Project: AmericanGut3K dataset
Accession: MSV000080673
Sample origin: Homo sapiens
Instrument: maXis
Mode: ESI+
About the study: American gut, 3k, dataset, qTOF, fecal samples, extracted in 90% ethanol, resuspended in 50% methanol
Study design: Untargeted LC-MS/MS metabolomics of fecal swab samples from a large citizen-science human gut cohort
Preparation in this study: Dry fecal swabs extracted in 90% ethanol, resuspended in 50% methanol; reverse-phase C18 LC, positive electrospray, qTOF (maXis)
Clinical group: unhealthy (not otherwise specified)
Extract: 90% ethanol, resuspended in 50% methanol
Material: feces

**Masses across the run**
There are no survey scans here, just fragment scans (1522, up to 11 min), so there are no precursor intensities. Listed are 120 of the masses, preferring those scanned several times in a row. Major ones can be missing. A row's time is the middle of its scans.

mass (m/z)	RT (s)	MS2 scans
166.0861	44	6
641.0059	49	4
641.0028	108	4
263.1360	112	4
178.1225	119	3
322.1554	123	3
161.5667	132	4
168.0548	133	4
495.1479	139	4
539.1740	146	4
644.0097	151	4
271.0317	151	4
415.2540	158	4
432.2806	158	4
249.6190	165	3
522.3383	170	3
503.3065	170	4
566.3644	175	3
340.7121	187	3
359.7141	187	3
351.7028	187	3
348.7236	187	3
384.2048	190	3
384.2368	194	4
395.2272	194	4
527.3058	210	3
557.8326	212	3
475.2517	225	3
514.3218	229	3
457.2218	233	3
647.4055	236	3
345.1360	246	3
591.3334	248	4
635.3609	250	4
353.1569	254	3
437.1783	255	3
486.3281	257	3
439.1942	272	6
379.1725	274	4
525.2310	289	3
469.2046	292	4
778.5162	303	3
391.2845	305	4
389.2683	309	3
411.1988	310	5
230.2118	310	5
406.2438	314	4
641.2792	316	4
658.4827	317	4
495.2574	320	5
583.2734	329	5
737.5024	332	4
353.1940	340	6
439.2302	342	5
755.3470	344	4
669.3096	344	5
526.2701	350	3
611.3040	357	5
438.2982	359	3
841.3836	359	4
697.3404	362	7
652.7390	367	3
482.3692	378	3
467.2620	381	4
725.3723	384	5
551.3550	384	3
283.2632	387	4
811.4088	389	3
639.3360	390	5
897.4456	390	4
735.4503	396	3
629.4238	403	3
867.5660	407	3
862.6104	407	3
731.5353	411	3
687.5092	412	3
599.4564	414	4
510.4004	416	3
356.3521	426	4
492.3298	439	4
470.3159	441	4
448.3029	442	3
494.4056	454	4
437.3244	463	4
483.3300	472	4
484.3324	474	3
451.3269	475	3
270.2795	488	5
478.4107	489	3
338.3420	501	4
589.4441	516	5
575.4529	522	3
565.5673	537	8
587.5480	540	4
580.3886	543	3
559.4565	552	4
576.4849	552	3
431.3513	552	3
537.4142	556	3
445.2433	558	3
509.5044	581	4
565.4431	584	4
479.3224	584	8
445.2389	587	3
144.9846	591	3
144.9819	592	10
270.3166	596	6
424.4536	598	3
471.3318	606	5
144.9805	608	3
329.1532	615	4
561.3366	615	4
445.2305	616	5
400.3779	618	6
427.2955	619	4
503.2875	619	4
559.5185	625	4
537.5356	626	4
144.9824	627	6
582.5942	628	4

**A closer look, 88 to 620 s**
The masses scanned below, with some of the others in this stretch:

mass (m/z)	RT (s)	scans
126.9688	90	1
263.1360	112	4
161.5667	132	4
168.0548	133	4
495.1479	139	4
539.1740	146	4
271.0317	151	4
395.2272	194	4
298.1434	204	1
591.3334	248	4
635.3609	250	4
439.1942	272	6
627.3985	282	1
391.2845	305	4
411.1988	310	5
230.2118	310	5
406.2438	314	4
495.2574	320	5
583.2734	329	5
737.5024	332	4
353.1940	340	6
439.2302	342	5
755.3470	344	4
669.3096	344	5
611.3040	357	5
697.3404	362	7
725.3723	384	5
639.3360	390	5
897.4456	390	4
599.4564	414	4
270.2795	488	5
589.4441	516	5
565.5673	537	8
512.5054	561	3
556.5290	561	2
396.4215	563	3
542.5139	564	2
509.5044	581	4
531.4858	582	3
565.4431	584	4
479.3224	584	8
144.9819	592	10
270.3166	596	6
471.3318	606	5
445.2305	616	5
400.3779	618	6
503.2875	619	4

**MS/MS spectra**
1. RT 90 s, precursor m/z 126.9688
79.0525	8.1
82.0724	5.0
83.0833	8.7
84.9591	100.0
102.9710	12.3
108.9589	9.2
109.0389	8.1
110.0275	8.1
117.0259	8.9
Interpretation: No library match. No confident formula. Losses from the precursor: C2H2O to 84.9591.

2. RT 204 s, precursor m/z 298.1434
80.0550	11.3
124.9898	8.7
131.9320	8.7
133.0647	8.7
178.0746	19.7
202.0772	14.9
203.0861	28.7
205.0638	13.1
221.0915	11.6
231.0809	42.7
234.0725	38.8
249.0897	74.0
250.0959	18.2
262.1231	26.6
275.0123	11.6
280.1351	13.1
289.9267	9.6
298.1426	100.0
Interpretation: Ion C18H20NO3+, likely [M+H]+ of C18H19NO3; structure open. Confidence 0.75.
Structure candidates for C18H19NO3 [M+H]+, most likely first:
38% CN1CCc2ccc(CO)c3c2C1Cc1ccc(O)c(O)c1-3
62% something else
Assigned peaks:
133.0647 C9H9O+ (loss of C9H11NO2)
202.0772 C16H10+•
203.0861 C16H11+
205.0638 C15H9O+
231.0809 C17H11O+
249.0897 C17H13O2+
262.1231 C18H16NO+ (loss of 2 H2O)
298.1426 C18H20NO3+ precursor

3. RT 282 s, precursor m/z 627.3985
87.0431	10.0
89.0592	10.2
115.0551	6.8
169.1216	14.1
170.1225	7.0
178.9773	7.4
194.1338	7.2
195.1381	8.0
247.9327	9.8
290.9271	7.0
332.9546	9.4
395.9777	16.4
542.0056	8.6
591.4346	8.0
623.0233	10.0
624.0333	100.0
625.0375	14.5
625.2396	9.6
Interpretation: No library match. No confident formula. Fragments with one fitting formula: 89.0592 C4H9O2+, 87.0431 C4H7O2+.

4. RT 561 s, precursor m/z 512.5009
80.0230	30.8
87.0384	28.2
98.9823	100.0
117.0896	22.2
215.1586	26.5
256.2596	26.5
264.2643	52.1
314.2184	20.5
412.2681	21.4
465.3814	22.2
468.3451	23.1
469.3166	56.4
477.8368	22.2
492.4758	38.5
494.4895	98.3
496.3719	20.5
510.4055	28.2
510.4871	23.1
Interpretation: Ion formula probably C32H66NO3+. A better scan would help confirm this. Some main peaks are unassigned, so the spectrum may be mixed.

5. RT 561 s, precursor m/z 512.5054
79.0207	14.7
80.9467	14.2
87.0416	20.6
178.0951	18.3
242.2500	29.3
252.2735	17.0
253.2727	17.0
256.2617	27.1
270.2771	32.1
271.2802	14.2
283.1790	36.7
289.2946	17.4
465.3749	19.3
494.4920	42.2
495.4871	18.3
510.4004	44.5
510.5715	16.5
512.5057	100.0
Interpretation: Composition C32H66NO3+; not identified further. A better scan would help confirm this. Some main peaks are unassigned, so the spectrum may be mixed.

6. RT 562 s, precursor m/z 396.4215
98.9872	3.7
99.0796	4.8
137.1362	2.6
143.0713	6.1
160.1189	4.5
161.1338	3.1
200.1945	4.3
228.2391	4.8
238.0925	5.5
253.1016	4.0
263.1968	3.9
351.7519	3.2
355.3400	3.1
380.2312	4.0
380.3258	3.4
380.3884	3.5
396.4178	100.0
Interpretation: Ion formula probably C26H54NO+. A better scan would help confirm this.

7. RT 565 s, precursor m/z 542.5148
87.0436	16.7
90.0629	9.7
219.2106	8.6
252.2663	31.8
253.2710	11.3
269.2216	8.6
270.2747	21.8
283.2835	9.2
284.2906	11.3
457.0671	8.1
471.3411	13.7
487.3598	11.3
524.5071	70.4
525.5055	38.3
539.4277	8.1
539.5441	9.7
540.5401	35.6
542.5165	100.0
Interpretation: Composition C33H68NO4+; not identified further. A better scan would help confirm this.

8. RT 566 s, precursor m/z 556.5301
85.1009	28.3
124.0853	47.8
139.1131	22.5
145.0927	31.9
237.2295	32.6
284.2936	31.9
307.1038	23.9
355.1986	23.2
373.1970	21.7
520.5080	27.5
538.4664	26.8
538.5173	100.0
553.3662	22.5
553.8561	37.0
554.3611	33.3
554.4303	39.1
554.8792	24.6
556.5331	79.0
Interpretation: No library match. No confident formula. Losses from the precursor: H2O to 538.5173, 2 H2O to 520.5080. Fragments with one fitting formula: 85.1009 C6H13+.

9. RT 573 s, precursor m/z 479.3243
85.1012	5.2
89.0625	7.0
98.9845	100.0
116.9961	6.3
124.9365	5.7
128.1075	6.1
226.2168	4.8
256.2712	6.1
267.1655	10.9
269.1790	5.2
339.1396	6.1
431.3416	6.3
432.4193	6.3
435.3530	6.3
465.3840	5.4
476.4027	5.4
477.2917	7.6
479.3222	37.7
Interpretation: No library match. No confident formula. Fragments with one fitting formula: 128.1075 C7H14NO+, 85.1012 C6H13+.

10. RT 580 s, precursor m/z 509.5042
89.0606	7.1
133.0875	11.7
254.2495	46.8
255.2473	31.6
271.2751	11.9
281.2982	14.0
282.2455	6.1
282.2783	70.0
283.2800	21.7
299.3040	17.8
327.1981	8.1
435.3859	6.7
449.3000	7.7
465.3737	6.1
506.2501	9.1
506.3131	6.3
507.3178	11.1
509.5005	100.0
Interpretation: Ion formula probably C32H65N2O2+.

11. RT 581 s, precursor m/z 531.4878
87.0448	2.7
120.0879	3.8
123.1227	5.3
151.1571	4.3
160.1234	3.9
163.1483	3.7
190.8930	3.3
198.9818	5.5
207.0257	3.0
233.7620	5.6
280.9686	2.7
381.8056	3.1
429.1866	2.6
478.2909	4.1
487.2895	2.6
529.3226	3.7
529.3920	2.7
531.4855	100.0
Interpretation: Ion formula probably C32H64N2NaO2+. This ion alone may not settle the call.

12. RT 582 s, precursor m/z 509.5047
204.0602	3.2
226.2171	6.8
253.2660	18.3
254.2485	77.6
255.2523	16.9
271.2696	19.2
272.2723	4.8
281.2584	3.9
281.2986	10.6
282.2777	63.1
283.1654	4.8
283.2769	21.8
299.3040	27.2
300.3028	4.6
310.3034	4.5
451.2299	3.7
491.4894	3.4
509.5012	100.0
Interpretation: Ion formula probably C32H65N2O2+. A better scan would help confirm this. Confidence 0.78.
Structure candidates for C32H64N2O2 [M+H]+, most likely first:
9% N-[2-(tetradecanoylamino)ethyl]hexadecanamide, CCCCCCCCCCCCCCCC(=O)NCCNC(=O)CCCCCCCCCCCCC
3% N-[4-(tetradecanoylamino)butyl]tetradecanamide, CCCCCCCCCCCCCC(=O)NCCCCNC(=O)CCCCCCCCCCCCC
88% something else
Assigned peaks:
226.2171 C14H28NO+
254.2485 C16H32NO+
281.2584 C17H33N2O+
282.2777 C18H36NO+
299.3040 C18H39N2O+
491.4894 C32H63N2O+ (loss of H2O)
509.5012 C32H65N2O2+ precursor

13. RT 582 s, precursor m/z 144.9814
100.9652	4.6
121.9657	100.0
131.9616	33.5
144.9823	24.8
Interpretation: Ion formula probably C2H7ClO3P+. Some main peaks are unassigned, so the spectrum may be mixed.

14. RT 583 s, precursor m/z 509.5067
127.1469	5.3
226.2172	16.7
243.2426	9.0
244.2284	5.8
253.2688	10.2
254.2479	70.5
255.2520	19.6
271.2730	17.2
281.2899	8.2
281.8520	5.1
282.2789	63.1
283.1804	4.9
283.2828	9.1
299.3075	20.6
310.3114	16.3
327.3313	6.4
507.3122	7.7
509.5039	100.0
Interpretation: Ion formula probably C32H65N2O2+. A better scan would help confirm this. Confidence 0.75.
Assigned peaks:
127.1469 C9H19+
226.2172 C14H28NO+
243.2426 C14H31N2O+
254.2479 C16H32NO+
271.2730 C16H35N2O+
282.2789 C18H36NO+
310.3114 C20H40NO+ (loss of C12H25NO)
509.5039 C32H65N2O2+ precursor

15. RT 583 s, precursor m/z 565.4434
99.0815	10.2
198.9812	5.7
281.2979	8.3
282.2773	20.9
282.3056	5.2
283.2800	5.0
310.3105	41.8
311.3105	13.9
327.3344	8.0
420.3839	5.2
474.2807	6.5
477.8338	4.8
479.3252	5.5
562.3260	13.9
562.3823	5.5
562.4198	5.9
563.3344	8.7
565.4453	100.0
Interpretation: Ion formula probably C32H62NaO6+. This ion alone may not settle the call.

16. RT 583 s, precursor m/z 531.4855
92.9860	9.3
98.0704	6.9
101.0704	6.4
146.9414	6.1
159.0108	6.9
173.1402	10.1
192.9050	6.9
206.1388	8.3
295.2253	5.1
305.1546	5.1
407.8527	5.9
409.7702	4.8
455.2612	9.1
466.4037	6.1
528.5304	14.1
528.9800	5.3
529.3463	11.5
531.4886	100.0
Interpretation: Ion formula probably C32H64N2NaO2+. This ion alone may not settle the call.

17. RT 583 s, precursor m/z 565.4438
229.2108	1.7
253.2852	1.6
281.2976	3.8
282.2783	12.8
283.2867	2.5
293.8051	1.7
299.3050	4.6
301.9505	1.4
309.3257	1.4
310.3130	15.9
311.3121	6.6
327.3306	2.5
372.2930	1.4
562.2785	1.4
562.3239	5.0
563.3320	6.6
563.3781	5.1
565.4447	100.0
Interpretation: Ion formula probably C32H62NaO6+. This ion alone may not settle the call.

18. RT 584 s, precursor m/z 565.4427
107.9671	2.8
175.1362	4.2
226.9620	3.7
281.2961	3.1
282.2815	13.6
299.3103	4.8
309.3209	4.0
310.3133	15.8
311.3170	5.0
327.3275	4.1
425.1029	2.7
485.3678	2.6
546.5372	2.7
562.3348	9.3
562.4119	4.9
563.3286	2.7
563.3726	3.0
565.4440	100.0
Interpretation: Ion formula probably C32H62NaO6+. This ion alone may not settle the call.

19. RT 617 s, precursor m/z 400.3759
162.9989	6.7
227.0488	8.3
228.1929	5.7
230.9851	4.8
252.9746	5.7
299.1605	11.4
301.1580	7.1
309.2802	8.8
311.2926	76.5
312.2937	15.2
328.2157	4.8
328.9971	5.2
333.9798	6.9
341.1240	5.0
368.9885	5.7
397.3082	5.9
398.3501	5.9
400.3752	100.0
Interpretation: Ion formula probably C24H50NO3+. A better scan would help confirm this. Confidence 0.84.
Assigned peaks:
311.2926 C20H39O2+ (loss of C4H11NO)
400.3752 C24H50NO3+ precursor

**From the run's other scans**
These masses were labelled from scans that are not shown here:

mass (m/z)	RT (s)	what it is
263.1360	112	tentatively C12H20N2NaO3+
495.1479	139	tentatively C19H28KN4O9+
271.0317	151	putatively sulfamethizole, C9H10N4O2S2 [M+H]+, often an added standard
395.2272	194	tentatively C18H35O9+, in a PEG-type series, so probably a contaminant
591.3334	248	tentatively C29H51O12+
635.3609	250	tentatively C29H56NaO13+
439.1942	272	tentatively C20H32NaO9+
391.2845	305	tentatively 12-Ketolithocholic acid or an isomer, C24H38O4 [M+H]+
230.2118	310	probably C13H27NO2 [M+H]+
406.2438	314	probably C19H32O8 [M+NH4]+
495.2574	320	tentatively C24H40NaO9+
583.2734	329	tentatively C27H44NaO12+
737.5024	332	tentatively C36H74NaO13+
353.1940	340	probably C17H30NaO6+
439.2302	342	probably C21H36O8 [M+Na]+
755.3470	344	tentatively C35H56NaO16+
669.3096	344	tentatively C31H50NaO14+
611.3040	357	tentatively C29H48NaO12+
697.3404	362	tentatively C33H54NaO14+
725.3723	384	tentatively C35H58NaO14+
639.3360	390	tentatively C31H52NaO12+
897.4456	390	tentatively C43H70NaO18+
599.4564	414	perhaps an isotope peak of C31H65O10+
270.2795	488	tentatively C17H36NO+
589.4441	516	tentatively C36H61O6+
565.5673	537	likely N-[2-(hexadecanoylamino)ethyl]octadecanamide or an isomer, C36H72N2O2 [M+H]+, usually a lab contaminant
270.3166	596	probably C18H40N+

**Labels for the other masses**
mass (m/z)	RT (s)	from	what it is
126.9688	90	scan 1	unknown
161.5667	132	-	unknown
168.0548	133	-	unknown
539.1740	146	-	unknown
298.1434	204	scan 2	probably C18H19NO3 [M+H]+
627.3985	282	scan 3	unknown
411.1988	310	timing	probably [M+Na]+ of the molecule that gives 406.2438 (C19H32O8)
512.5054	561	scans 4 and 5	tentatively C32H66NO3+ (the spectrum may be mixed)
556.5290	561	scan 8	unknown
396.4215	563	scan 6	tentatively C26H54NO+
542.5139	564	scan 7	probably C33H68NO4+
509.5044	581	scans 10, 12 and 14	tentatively C32H65N2O2+
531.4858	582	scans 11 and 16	tentatively C32H64N2NaO2+
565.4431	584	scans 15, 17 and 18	tentatively C32H62NaO6+
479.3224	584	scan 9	unknown
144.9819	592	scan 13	tentatively C2H7ClO3P+ (the spectrum may be mixed)
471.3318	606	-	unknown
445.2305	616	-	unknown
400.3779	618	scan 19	tentatively C24H50NO3+
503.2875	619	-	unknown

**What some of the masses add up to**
- At 314 s, 2 masses probably come from one molecule, C19H32O8: 406.2438 [M+NH4]+ and 411.1988 [M+Na]+.